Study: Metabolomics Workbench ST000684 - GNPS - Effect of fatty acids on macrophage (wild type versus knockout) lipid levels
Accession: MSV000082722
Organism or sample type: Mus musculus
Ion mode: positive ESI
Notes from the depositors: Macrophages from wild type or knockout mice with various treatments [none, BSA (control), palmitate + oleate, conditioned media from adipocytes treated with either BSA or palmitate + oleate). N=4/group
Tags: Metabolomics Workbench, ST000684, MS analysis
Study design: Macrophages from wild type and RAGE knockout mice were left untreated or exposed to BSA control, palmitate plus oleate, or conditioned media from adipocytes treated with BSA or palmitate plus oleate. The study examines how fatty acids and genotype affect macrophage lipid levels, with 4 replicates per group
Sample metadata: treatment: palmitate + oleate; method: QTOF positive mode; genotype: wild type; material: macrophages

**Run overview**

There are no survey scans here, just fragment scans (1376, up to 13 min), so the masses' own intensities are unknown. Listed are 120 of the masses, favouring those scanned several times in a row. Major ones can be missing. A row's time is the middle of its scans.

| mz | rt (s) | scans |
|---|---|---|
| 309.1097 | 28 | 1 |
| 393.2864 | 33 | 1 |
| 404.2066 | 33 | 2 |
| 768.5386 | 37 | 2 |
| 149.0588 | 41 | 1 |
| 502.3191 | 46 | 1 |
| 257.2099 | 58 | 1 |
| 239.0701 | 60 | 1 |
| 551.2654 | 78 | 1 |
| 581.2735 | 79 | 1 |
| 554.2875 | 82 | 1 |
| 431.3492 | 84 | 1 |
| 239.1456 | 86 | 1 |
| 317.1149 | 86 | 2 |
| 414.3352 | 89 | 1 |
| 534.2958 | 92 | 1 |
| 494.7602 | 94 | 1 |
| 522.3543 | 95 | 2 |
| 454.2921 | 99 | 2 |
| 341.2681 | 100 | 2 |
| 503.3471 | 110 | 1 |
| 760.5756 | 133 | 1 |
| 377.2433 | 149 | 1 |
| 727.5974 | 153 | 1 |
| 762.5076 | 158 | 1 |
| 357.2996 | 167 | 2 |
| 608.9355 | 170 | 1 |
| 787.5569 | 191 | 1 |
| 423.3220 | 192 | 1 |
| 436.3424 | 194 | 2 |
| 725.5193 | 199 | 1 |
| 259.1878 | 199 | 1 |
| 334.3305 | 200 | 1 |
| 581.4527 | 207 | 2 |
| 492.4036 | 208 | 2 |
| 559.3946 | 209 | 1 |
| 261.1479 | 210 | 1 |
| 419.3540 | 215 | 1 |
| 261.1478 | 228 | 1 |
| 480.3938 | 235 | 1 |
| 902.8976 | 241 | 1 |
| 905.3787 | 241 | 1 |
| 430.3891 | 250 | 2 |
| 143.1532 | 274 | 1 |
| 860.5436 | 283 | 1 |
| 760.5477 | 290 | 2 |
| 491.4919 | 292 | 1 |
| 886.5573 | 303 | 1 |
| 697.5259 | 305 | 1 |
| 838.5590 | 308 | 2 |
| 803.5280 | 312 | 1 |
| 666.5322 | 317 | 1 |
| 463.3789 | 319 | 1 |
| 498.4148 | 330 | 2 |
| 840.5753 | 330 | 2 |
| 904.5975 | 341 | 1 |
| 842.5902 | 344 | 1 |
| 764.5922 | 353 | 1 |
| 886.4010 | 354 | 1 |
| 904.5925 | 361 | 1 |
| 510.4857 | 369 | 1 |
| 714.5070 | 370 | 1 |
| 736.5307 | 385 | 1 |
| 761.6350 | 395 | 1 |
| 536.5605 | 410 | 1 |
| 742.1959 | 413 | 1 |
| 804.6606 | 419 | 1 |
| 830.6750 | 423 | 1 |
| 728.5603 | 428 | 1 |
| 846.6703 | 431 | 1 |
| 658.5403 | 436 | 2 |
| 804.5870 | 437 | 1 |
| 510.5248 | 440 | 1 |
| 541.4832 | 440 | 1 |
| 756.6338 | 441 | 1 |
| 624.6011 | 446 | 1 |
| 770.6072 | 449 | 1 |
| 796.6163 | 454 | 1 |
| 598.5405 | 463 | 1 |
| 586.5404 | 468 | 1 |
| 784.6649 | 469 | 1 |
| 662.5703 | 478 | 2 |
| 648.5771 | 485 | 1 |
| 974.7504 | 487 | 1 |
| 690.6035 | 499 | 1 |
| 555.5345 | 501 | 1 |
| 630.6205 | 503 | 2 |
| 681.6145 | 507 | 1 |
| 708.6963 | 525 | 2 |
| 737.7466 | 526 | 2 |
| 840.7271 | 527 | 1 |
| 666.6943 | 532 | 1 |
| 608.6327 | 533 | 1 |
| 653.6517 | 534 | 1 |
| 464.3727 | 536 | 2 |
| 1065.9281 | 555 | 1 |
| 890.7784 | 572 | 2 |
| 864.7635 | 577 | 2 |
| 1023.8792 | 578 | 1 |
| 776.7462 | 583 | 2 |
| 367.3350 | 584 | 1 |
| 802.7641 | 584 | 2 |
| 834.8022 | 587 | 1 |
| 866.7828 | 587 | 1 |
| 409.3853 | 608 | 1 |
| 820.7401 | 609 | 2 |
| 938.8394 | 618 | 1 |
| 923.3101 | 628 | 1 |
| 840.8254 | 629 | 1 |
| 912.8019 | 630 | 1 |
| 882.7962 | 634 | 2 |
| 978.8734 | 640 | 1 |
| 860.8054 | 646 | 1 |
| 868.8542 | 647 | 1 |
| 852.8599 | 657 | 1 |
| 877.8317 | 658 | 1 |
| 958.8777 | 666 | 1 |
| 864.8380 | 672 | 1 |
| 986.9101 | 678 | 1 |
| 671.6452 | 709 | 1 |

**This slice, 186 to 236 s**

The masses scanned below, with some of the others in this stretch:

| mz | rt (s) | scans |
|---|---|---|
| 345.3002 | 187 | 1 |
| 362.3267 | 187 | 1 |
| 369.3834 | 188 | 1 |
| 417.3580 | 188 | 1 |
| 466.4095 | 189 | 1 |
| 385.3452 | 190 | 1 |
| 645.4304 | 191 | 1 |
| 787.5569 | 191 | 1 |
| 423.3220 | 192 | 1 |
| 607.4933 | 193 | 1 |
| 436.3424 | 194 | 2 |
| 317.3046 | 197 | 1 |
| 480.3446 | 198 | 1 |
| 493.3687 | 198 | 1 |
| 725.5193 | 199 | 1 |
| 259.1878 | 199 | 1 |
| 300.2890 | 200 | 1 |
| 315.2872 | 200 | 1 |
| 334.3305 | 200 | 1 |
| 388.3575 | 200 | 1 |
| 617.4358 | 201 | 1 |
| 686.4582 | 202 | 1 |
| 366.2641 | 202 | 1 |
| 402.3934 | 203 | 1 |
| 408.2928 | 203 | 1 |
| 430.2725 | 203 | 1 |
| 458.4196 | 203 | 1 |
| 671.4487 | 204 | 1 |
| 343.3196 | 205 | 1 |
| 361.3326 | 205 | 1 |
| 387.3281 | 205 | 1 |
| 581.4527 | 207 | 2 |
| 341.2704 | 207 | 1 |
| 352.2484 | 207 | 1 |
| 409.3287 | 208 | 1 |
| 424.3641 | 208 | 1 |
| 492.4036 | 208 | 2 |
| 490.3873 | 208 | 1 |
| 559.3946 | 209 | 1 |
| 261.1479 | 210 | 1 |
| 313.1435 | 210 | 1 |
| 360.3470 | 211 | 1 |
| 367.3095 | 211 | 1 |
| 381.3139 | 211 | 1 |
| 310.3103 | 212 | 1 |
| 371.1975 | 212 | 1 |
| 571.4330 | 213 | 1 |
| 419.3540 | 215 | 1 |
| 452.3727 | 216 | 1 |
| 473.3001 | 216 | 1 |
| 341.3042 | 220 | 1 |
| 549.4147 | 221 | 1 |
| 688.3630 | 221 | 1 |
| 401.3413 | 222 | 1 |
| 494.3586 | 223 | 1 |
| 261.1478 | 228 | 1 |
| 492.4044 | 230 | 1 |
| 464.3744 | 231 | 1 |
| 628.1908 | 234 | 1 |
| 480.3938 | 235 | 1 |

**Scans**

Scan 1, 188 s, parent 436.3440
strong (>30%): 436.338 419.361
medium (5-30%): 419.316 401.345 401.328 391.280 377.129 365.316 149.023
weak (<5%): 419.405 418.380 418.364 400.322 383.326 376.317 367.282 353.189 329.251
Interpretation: Ion formula C26H46NO4+; adduct and structure open. This scan alone may not settle the call.

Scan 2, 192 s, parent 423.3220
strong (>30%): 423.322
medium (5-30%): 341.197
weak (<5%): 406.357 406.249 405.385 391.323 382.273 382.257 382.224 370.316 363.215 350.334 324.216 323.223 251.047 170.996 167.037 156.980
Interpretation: Best ion formula, uncertain: C27H44NaO2+. This ion alone may not settle the call.

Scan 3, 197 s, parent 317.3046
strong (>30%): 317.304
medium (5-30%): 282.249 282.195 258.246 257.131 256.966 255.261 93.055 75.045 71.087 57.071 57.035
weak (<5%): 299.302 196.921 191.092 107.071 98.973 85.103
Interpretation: Probably MG O-16:0, C19H40O3, as [M+H]+.

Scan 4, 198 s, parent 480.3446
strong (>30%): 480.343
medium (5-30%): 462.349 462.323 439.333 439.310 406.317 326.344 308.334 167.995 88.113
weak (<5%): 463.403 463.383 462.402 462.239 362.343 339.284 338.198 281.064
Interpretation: Low-mass fragments fit 88.113 C5H14N+. Formula: undetermined. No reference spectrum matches.

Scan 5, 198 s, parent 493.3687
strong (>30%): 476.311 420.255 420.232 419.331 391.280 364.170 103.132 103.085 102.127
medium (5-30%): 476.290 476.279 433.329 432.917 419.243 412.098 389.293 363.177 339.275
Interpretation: Low-mass fragments fit 102.127 C6H16N+. Formula: undetermined. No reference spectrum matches.

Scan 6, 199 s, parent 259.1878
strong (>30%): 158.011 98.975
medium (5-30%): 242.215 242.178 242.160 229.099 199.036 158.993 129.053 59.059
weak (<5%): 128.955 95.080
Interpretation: Neutral losses: NH3 to 242.160. Low-mass fragments fit 59.059 C2H7N2+. Formula: undetermined. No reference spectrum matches.

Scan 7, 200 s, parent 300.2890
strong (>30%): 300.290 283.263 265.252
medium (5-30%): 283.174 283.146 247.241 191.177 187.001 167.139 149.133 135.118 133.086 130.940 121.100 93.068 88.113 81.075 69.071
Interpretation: A weak lead: FA 18:1, C18H34O2, [M+NH4]+. This scan alone may not settle the call.
Peak assignments:
300.290 C18H38NO2+ (precursor)
283.263 C18H35O2+ loss of NH3
265.252 C18H33O+ loss of H2O + NH3
247.241 C18H31+ loss of 2 H2O + NH3
149.133 C11H17+

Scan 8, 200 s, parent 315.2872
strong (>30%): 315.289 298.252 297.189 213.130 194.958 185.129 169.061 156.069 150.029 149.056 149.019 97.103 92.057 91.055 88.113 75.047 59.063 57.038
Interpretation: Formula: undetermined. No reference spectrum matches.

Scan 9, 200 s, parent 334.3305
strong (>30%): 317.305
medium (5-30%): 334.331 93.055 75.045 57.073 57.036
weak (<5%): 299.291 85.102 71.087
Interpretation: Appears at about the same time as scan 3, and together they fit one molecule, C19H40O3, as [M+H]+ there and [M+NH4]+ here. A weak lead: MG O-16:0, C19H40O3, [M+NH4]+.
Peak assignments:
334.331 C19H44NO3+ (precursor)
317.305 C19H41O3+ loss of NH3
93.055 C3H9O3+

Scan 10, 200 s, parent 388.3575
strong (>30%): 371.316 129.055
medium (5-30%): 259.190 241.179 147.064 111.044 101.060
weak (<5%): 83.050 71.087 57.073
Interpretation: Low-mass fragments fit 111.044 C6H7O2+, 101.060 C5H9O2+. Formula: undetermined. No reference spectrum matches.

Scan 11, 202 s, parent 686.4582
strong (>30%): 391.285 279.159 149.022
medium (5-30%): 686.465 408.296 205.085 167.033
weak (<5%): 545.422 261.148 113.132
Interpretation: Candidate ion formulas, none certain: C40H64NO8+ 0.11. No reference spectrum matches.

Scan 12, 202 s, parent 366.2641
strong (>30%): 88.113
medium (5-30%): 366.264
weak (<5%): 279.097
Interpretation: Best ion formula, uncertain: C21H36NO4+.
Peak assignments:
366.264 C21H36NO4+ (precursor)
88.113 C5H14N+

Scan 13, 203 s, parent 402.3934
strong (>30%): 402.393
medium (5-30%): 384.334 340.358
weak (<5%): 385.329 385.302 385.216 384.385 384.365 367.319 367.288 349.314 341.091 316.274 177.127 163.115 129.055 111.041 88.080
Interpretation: Ion formula C24H52NO3+; adduct and structure open. This scan alone may not settle the call.

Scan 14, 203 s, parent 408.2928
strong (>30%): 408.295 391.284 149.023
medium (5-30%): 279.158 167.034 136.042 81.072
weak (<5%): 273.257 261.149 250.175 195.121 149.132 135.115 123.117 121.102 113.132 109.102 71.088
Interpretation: Best ion formula, uncertain: C24H42NO2S+. This scan alone may not settle the call. Some main peaks are unassigned, so the spectrum may be mixed.

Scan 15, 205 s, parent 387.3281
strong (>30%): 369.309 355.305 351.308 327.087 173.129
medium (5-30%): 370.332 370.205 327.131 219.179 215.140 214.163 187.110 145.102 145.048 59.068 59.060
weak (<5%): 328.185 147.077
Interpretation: Neutral losses: 2 H2O to 351.308. Low-mass fragments fit 145.102 C11H13+, 59.060 C2H7N2+. Formula: undetermined. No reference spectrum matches.

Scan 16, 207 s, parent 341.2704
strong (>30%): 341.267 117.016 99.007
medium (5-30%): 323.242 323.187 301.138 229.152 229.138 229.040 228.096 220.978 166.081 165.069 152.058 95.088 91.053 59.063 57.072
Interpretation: Ion formula C20H37O4+; adduct and structure open. This scan alone may not settle the call.

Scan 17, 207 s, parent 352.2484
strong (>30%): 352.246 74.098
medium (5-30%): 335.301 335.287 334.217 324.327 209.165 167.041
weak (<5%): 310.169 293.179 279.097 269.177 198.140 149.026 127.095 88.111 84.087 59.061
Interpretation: Best ion formula, uncertain: C20H34NO4+. This scan alone may not settle the call.

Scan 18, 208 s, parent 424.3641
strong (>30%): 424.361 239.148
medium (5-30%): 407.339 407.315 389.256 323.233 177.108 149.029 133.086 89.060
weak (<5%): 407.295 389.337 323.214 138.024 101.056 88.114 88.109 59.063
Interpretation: Tentatively Laureth-5, CCCCCCCCCCCCOCCOCCOCCOCCOCCO or a related isomer (C22H46O6, [M+NH4]+). Class: Organooxygen compounds. This scan alone may not settle the call.
Peak assignments:
424.361 C22H50NO6+ (precursor)
239.148 C10H23O6+

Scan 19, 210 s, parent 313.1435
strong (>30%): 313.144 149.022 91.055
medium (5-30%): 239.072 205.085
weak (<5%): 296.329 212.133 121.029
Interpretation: Likely Benzyl butyl phthalate, CCCCOC(=O)c1ccccc1C(=O)OCc1ccccc1 or a close isomer (C19H20O4, [M+H]+). Class: Benzene and substituted derivatives.
Structure candidates for C19H20O4 [M+H]+, most likely first:
Benzyl butyl phthalate, CCCCOC(=O)c1ccccc1C(=O)OCc1ccccc1 0.45
something else 0.55
Peak assignments:
313.144 C19H21O4+ (precursor)
205.085 C12H13O3+
149.022 C8H5O3+
91.055 C7H7+

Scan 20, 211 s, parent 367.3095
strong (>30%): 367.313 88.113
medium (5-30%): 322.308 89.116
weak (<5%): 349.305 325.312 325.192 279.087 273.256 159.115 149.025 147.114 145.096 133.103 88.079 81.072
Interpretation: Low-mass fragments fit 145.096 C6H13N2O2+, 88.113 C5H14N+. Candidate ion formulas, none certain: C25H39N2+ 0.12. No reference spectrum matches.

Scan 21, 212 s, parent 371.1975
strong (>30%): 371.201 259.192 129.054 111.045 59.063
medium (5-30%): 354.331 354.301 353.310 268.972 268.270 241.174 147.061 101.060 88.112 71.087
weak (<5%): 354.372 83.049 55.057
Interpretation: Low-mass fragments fit 101.060 C5H9O2+, 88.112 C5H14N+. Formula: undetermined. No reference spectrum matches.

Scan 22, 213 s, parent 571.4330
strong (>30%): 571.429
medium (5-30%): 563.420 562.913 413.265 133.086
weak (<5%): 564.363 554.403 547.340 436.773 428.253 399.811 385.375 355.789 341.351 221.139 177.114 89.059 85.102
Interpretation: Low-mass fragments fit 133.086 C6H13O3+, 89.059 C4H9O2+, 85.102 C6H13+. Formula: undetermined. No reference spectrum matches.

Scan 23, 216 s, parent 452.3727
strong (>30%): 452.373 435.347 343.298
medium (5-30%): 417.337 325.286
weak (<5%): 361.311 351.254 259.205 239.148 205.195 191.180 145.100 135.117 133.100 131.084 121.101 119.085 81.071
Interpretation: Lipid MG 24:4 (C27H46O4, [M+NH4]+); chains and positions are not fixed.
Peak assignments:
452.373 C27H50NO4+ (precursor)
435.347 C27H47O4+ loss of NH3
417.337 C27H45O3+ loss of H2O + NH3
343.298 C24H39O+
325.286 C24H37+
135.117 C10H15+
121.101 C9H13+

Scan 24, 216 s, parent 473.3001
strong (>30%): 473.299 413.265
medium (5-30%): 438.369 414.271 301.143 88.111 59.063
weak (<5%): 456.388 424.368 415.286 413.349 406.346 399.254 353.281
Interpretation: Appears at about the same time as scan 23, and together they fit one molecule, C27H46O4, as [M+NH4]+ there and [M+K]+ here. That would make the ion C27H46KO4+.

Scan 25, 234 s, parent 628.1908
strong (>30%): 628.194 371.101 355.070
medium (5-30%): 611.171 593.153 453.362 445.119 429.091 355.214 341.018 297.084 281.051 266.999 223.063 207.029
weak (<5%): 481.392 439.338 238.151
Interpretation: Formula: undetermined. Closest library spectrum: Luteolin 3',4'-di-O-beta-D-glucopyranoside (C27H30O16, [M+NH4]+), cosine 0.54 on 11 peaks; too weak to name it.

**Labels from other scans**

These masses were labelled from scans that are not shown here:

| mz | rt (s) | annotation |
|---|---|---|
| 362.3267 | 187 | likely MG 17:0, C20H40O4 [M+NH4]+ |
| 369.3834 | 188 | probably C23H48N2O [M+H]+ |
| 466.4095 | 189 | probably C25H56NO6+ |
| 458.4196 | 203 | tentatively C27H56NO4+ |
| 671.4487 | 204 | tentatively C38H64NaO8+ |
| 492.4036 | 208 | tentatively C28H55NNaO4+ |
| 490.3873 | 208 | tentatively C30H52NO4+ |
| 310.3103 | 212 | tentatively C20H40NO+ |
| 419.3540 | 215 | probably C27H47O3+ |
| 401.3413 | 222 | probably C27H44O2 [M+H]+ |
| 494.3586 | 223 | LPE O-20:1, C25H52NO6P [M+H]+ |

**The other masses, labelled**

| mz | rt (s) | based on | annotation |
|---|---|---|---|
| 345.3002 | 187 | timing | probably [M+H]+ of the molecule that gives 362.3267 (likely MG 17:0) |
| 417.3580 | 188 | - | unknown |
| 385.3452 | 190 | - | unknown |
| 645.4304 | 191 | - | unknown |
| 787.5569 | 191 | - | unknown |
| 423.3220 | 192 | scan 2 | tentatively C27H44NaO2+ |
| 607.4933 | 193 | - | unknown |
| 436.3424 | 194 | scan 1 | probably C26H46NO4+ |
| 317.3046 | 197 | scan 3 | likely MG O-16:0, C19H40O3 [M+H]+ |
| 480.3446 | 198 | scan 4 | unknown |
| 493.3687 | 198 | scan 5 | unknown |
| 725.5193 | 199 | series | probably a PEG-type polymer or detergent, in a series 44.026 Da apart in neutral mass |
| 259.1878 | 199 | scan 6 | unknown |
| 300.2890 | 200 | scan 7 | tentatively FA 18:1, C18H34O2 [M+NH4]+ |
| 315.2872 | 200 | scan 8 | unknown |
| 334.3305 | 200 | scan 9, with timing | probably [M+NH4]+ of the molecule that gives 317.3046 (likely MG O-16:0) |
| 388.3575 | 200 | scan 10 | unknown |
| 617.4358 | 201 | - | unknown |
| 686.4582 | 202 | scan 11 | unknown |
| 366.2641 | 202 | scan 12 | tentatively C21H36NO4+ |
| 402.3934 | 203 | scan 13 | probably C24H52NO3+ |
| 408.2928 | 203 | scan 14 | tentatively C24H42NO2S+ (the spectrum may be mixed) |
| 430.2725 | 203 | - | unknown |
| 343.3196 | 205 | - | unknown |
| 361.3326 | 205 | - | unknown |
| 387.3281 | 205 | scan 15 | unknown |
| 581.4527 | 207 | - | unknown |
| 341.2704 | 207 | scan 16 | probably C20H37O4+ |
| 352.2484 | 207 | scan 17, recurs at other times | tentatively C20H34NO4+ (perhaps background, or a peak's tail) |
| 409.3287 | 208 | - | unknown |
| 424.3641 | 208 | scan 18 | tentatively Laureth-5 or an isomer, C22H46O6 [M+NH4]+, usually a lab contaminant |
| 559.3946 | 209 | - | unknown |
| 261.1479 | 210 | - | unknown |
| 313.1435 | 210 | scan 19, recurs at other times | likely Benzyl butyl phthalate or an isomer, C19H20O4 [M+H]+, usually a lab contaminant (perhaps background, or a peak's tail) |
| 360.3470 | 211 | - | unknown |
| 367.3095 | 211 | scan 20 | unknown |
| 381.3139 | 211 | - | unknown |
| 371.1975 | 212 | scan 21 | unknown |
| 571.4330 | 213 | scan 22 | unknown |
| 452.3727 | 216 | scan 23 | MG 24:4, C27H46O4 [M+NH4]+ |
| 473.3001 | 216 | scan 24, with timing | probably [M+K]+ of the molecule that gives 452.3727 (MG 24:4) |
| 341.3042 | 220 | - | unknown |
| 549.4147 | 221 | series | probably a PEG-type polymer or detergent, in a series 44.026 Da apart in neutral mass |
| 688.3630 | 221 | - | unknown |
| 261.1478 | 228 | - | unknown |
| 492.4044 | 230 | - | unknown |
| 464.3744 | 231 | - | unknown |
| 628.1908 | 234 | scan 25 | unknown |
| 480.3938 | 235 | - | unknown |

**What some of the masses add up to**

- At 187 s, 2 masses probably come from one molecule, likely MG 17:0 (C20H40O4): 362.3267 [M+NH4]+ and 345.3002 [M+H]+.
- At 197 s, 2 masses probably come from one molecule, likely MG O-16:0 (C19H40O3): 317.3046 [M+H]+ and 334.3305 [M+NH4]+.
- At 216 s, 2 masses probably come from one molecule, MG 24:4 (C27H46O4): 452.3727 [M+NH4]+ and 473.3001 [M+K]+.